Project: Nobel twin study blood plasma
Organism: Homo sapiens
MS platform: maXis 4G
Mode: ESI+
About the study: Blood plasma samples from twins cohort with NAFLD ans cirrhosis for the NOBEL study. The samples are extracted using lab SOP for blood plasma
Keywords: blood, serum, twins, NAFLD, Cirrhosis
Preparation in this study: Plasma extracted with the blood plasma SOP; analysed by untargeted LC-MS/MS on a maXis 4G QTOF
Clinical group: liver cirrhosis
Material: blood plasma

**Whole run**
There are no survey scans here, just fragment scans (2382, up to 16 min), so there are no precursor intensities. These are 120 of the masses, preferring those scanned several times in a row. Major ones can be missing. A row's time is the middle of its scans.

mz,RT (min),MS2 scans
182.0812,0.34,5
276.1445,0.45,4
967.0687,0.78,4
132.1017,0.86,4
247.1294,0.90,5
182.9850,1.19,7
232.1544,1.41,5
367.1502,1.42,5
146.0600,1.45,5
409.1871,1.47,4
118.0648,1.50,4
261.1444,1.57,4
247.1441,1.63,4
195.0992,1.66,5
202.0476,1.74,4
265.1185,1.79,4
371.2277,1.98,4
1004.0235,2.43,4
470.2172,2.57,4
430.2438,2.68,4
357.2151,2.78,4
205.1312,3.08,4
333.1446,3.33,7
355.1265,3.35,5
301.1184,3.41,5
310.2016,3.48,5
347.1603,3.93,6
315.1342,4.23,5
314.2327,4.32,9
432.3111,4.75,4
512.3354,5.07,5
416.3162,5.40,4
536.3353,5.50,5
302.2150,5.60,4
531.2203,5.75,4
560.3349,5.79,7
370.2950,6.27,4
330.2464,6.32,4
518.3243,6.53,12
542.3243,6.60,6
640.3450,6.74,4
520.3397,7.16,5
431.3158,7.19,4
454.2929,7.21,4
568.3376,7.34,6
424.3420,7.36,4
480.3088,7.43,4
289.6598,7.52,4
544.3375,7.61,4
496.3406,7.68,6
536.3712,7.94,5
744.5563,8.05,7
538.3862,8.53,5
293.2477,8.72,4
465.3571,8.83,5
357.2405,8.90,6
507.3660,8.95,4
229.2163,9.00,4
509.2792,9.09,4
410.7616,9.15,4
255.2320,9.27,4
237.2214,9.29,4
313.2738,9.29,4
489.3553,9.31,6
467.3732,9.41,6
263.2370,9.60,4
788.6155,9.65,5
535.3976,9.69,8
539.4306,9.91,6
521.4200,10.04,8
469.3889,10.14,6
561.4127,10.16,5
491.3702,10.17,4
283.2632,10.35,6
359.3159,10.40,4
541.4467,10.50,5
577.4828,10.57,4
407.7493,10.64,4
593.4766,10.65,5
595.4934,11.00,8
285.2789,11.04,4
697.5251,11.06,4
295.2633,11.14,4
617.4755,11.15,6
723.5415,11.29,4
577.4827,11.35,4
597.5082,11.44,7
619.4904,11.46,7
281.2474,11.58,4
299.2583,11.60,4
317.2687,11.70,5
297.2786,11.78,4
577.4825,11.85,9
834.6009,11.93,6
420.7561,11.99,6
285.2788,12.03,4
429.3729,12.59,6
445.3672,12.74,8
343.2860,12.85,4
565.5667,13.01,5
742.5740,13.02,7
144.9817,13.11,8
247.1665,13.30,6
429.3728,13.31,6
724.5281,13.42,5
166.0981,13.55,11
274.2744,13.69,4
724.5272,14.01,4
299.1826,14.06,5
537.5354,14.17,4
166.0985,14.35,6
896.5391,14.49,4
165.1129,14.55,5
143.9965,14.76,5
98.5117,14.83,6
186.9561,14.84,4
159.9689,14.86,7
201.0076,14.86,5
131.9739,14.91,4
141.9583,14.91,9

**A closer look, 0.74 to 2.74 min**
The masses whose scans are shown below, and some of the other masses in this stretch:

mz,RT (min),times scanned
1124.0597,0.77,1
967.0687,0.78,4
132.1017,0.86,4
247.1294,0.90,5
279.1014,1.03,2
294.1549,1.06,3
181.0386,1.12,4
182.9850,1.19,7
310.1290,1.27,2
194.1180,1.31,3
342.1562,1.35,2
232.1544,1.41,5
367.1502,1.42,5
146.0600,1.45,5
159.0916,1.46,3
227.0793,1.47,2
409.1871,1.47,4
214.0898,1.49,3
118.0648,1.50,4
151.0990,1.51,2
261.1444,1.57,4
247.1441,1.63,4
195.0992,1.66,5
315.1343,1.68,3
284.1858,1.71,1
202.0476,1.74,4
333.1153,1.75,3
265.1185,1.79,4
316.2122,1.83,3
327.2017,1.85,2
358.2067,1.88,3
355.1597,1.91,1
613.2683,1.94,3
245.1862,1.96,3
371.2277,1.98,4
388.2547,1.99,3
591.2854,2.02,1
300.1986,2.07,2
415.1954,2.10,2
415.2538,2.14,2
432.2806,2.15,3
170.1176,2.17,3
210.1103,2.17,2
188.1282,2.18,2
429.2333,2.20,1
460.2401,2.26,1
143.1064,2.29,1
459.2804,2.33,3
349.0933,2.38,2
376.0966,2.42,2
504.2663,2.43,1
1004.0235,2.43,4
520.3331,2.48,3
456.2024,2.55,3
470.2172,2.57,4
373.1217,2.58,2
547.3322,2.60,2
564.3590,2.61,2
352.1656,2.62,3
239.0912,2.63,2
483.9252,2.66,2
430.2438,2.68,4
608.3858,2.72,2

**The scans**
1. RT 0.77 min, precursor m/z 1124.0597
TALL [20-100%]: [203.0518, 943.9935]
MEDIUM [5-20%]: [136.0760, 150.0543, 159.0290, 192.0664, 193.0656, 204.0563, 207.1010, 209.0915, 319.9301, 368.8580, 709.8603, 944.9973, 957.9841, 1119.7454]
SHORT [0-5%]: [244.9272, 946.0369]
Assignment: Mass differences fit C6H12O6 to 943.9935. By mass alone: 150.0543 C8H8NO2+, 136.0760 C8H10NO+.

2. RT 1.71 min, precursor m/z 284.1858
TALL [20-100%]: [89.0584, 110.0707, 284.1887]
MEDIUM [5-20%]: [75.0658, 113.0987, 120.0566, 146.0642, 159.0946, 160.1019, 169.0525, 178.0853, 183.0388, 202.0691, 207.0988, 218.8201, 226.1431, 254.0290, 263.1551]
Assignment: By mass alone: 110.0707 C5H8N3+.

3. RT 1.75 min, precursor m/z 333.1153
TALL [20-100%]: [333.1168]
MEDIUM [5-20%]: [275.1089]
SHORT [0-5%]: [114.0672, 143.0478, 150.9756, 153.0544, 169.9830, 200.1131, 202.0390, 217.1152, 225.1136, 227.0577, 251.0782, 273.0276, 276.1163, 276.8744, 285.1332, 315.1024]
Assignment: Tentative composition C12H22NaO9+. Confidence 0.59.
Peaks: 153.0544: C8H9O3+; 275.1089: C10H20NaO7+ loss of C2H2O2; 333.1168: C12H22NaO9+ precursor

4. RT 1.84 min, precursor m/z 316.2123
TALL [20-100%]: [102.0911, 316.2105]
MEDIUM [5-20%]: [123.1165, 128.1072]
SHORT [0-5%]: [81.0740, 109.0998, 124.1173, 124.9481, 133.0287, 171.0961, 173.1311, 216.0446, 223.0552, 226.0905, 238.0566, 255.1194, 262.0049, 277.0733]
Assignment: Ion C16H30NO5+, likely [M+H]+ of C16H29NO5; structure open. A better scan would help confirm this. Confidence 0.75.
Peaks: 102.0911: C5H12NO+; 123.1165: C9H15+; 128.1072: C7H14NO+; 133.0287: C8H5O2+; 316.2105: C16H30NO5+ precursor
Possible structures for C16H29NO5 [M+H]+ (probability): COC(=O)CCC(=O)OCCN1C(C)(C)CC(O)CC1(C)C 0.28; none of these 0.72

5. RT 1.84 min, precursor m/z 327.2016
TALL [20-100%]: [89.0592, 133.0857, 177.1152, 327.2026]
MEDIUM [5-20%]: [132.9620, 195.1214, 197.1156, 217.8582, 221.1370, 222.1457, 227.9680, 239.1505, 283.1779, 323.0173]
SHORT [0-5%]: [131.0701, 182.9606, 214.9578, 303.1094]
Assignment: Tentatively heptaethylene glycol, OCCOCCOCCOCCOCCOCCOCCO (C14H30O8, [M+H]+).

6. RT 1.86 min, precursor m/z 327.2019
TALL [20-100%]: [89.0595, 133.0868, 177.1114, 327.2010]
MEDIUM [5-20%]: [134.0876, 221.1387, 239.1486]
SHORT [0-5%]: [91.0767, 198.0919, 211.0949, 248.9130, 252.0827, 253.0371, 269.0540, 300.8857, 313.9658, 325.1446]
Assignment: [M+H]+ of C14H30O8, probably heptaethylene glycol, OCCOCCOCCOCCOCCOCCOCCO. A better scan would help confirm this. Confidence 0.88.
Peaks: 89.0595: C4H9O2+ from *CCOCCO; 177.1114: C8H17O4+ from *CCOCCOCCOCCO; 221.1387: C10H21O5+ from *CCOCCOCCOCCOCCO; 239.1486: C10H23O6+ from *OCCOCCOCCOCCOCCO; 327.2010: C14H31O8+ precursor
Possible structures for C14H30O8 [M+H]+ (probability): heptaethylene glycol, OCCOCCOCCOCCOCCOCCOCCO 0.88; none of these 0.12

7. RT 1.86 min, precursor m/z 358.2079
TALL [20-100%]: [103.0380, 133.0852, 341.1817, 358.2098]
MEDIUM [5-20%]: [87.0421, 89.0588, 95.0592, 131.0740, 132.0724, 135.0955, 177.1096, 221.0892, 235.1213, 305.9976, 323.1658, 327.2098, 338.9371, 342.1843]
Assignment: Tentative composition C15H28N5O5+. Confidence 0.53.
Peaks: 89.0588: C4H9O2+; 103.0380: C4H7O3+; 133.0852: C6H13O3+; 341.1817: C15H25N4O5+ loss of NH3; 358.2098: C15H28N5O5+ precursor

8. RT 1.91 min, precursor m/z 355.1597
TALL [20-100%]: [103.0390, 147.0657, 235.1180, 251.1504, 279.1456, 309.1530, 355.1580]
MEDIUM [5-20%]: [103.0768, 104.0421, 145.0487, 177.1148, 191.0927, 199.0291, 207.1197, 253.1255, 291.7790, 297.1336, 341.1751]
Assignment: Ion C14H27O10+, likely [M+H]+ of C14H26O10; structure open.

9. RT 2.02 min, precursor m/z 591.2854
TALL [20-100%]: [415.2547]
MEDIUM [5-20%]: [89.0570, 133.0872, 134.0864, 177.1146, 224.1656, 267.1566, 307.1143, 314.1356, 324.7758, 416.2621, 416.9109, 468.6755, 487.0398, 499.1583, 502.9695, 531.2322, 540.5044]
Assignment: Tentative composition C24H47O16+. A better scan would help confirm this.

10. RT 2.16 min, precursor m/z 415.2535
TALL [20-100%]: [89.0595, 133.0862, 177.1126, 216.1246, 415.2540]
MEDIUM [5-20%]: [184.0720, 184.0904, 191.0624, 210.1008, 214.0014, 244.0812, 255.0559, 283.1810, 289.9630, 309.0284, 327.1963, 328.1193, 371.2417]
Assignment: [M+H]+ of C18H38O10, probably Nonaethylene glycol, OCCOCCOCCOCCOCCOCCOCCOCCOCCO. Confidence 0.80. Likely class: Organooxygen compounds.
Peaks: 89.0595: C4H9O2+ from *CCOCCO; 133.0862: C6H13O3+ from *CCOCCOCCO; 177.1126: C8H17O4+ from *CCOCCOCCOCCO; 415.2540: C18H39O10+ precursor
Possible structures for C18H38O10 [M+H]+ (probability): Nonaethylene glycol, OCCOCCOCCOCCOCCOCCOCCOCCOCCO 0.80; OCCOCCOCCOCC(COCCO)COCCOCCOCCO 0.06; OCCOCCOCCOCCOCCOCC(O)CCC(CO)(CO)CO 0.03; none of these 0.11

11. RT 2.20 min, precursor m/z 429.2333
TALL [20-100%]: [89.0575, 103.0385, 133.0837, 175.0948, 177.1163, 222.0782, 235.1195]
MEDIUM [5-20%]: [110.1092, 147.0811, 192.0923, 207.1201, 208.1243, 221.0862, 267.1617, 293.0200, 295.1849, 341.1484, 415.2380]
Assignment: Tentative composition C18H37O11+.

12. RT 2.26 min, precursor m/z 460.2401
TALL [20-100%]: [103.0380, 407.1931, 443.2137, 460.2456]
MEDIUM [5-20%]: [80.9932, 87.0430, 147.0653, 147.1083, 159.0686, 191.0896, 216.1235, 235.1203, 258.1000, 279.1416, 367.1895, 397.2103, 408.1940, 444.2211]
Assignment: Mass differences fit NH3 to 443.2137. By mass alone: 147.0653 C6H11O4+.

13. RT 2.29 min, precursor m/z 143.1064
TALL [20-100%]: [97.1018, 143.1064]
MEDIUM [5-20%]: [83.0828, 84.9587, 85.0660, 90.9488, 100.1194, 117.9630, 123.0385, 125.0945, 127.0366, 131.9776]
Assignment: Composition C8H15O2+; not identified further. Possibly formed in the source.

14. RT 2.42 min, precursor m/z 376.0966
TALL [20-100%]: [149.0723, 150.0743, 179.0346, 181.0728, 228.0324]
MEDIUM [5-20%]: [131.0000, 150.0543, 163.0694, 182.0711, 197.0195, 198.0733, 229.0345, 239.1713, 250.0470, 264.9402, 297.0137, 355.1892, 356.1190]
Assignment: Tentative composition C17H18N3O5S+.

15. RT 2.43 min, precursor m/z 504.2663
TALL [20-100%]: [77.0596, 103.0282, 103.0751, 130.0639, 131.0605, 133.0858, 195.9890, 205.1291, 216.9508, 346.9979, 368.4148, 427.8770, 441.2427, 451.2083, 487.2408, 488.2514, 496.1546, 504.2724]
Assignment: By mass alone: 133.0858 C6H13O3+, 131.0605 C8H7N2+, 103.0751 C5H11O2+, 77.0596 C3H9O2+.

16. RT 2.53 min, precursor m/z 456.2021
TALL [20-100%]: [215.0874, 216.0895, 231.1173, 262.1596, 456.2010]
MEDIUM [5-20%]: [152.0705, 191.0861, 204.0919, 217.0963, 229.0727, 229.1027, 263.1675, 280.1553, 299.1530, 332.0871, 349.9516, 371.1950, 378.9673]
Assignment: Ion C25H30NO7+, likely [M+H]+ of C25H29NO7; structure open. Confidence 0.83.
Peaks: 152.0705: C8H10NO2+; 191.0861: C15H11+; 231.1173: C18H15+; 262.1596: C19H20N+; 456.2010: C25H30NO7+ precursor
Possible structures for C25H29NO7 [M+H]+ (probability): CNCCC=C1c2ccccc2CC(OC2OC(C(=O)O)C(O)C(O)C2O)c2ccccc21 0.22; CN(CCC=C1c2ccccc2CC(O)c2ccccc21)C1OC(C(=O)O)C(O)C(O)C1O 0.15; none of these 0.63

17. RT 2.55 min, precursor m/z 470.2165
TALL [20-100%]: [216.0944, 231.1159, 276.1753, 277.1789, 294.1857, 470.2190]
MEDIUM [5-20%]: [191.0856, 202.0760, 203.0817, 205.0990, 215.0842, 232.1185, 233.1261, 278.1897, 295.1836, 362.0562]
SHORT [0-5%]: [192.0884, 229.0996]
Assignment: Ion C26H32NO7+, likely [M+H]+ of C26H31NO7; structure open.

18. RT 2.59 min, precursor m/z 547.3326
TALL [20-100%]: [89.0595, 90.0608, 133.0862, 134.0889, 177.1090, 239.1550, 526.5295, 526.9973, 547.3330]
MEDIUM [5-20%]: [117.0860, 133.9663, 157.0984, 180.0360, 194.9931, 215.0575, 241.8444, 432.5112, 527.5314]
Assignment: [M+H]+ of C24H50O13, probably dodecaethylene glycol, OCCOCCOCCOCCOCCOCCOCCOCCOCCOCCOCCOCCO. Much of the strong signal is not assigned to this ion.

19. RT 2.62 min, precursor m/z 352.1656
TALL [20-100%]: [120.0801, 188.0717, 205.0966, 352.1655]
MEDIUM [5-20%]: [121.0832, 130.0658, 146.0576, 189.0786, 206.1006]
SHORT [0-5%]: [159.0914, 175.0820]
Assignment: [M+H]+ of C20H21N3O3; a weak lead is H-phe-trp-oh, NC(Cc1ccccc1)C(=O)NC(Cc1c[nH]c2ccccc12)C(=O)O or something close to it. A better scan would help confirm this. Confidence 0.54.
Peaks: 120.0801: C8H10N+; 130.0658: C9H8N+; 159.0914: C10H11N2+; 205.0966: C11H13N2O2+; 352.1655: C20H22N3O3+ precursor
Possible structures for C20H21N3O3 [M+H]+ (probability): H-phe-trp-oh, NC(Cc1ccccc1)C(=O)NC(Cc1c[nH]c2ccccc12)C(=O)O 0.40; none of these 0.60

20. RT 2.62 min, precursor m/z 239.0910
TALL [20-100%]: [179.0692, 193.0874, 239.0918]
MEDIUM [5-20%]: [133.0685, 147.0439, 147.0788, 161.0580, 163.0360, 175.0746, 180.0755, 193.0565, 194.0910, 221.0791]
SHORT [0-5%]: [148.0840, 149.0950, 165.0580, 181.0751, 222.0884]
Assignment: Composition C12H15O5+; not identified further. A better scan would help confirm this.

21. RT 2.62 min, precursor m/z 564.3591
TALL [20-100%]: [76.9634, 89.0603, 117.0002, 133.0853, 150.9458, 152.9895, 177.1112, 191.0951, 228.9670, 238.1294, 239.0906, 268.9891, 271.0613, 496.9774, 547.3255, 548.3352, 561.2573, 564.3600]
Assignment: Comes out with scan 18, and together they fit one molecule, C24H50O13, as [M+H]+ there and [M+NH4]+ here. So this ion is probably C24H54NO13+.

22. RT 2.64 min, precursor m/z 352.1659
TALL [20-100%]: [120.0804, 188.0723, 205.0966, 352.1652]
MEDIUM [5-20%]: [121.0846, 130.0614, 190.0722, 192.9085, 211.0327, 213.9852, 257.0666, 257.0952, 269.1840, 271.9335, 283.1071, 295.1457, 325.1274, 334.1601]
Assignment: [M+H]+ of C20H21N3O3; a weak lead is H-phe-trp-oh, NC(Cc1ccccc1)C(=O)NC(Cc1c[nH]c2ccccc12)C(=O)O or something close to it.

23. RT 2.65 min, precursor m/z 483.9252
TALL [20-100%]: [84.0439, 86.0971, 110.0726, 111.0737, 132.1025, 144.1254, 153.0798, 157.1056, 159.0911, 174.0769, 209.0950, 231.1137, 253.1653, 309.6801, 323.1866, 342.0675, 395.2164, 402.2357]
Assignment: By mass alone: 174.0769 C8H8N5+, 159.0911 C10H11N2+, 84.0439 C4H6NO+.

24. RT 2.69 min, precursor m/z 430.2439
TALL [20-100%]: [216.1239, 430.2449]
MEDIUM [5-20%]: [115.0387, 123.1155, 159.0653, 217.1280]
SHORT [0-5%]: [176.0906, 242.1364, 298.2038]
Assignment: Composition C21H36NO8+; not identified further. A better scan would help confirm this.

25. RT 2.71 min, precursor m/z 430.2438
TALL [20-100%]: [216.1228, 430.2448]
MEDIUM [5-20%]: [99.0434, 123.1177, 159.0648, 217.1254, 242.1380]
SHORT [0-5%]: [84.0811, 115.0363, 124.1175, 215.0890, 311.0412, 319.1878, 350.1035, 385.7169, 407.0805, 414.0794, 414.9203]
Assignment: Tentative composition C21H36NO8+. A better scan would help confirm this. Confidence 0.81.
Peaks: 84.0811: C5H10N+; 99.0434: C5H7O2+; 159.0648: C7H11O4+; 216.1228: C10H18NO4+; 242.1380: C12H20NO4+; 430.2448: C21H36NO8+ precursor

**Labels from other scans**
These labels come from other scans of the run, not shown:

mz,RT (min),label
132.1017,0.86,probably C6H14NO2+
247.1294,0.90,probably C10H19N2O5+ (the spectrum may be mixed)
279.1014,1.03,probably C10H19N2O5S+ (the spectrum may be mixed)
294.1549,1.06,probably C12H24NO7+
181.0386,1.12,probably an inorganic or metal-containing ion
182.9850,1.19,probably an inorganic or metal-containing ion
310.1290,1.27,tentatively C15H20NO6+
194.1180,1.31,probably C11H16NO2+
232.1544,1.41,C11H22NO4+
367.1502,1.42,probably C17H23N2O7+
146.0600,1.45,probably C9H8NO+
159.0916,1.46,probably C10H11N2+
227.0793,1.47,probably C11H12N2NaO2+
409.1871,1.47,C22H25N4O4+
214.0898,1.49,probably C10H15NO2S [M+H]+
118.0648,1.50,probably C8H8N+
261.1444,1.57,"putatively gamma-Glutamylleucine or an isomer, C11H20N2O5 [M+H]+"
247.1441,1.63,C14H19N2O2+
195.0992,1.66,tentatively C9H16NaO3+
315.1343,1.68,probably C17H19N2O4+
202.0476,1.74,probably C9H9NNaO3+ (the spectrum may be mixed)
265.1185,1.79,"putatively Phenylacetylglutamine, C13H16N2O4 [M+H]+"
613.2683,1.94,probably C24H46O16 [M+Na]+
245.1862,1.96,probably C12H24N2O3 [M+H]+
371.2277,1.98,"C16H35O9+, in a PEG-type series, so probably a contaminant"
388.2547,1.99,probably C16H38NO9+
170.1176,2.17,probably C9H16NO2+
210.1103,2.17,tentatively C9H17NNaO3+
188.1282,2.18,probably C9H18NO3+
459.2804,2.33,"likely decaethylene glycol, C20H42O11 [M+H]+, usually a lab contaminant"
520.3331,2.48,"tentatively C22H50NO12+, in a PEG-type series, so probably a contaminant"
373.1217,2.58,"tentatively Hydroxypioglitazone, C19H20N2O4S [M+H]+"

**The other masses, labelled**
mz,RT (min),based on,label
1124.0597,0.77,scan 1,no label
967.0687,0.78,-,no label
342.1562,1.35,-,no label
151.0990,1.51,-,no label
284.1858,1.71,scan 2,no label
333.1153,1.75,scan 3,tentatively C12H22NaO9+
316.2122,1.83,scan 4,probably C16H29NO5 [M+H]+
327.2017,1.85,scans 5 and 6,"likely heptaethylene glycol, C14H30O8 [M+H]+, usually a lab contaminant"
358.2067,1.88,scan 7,tentatively C15H28N5O5+
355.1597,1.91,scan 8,probably C14H26O10 [M+H]+
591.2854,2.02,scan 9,tentatively C24H47O16+
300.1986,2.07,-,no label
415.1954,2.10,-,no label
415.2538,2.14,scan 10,"likely Nonaethylene glycol, C18H38O10 [M+H]+, usually a lab contaminant"
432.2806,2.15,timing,"probably [M+NH4]+ of the molecule that gives 415.2538 (likely Nonaethylene glycol), usually a lab contaminant"
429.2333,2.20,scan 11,tentatively C18H37O11+
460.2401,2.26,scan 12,no label
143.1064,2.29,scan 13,probably C8H15O2+
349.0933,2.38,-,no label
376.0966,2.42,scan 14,tentatively C17H18N3O5S+
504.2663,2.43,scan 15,no label
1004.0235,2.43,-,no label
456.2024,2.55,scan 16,probably C25H29NO7 [M+H]+
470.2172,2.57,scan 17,probably C26H31NO7 [M+H]+
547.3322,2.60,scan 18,"likely dodecaethylene glycol, C24H50O13 [M+H]+ (the spectrum may be mixed), usually a lab contaminant"
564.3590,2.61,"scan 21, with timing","probably [M+NH4]+ of the molecule that gives 547.3322 (likely dodecaethylene glycol), usually a lab contaminant"
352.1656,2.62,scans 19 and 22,"tentatively H-phe-trp-oh or an isomer, C20H21N3O3 [M+H]+"
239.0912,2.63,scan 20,probably C12H15O5+
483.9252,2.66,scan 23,no label
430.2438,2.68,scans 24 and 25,probably C21H36NO8+
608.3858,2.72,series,"probably an ethoxylated polymer, one of a series 44.026 Da apart in neutral mass"

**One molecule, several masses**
- At 2.14 min, 2 masses probably come from one molecule, likely Nonaethylene glycol (C18H38O10), usually a lab contaminant: 415.2538 [M+H]+ and 432.2806 [M+NH4]+.
- At 2.60 min, 2 masses probably come from one molecule, likely dodecaethylene glycol (C24H50O13), usually a lab contaminant: 547.3322 [M+H]+ and 564.3590 [M+NH4]+.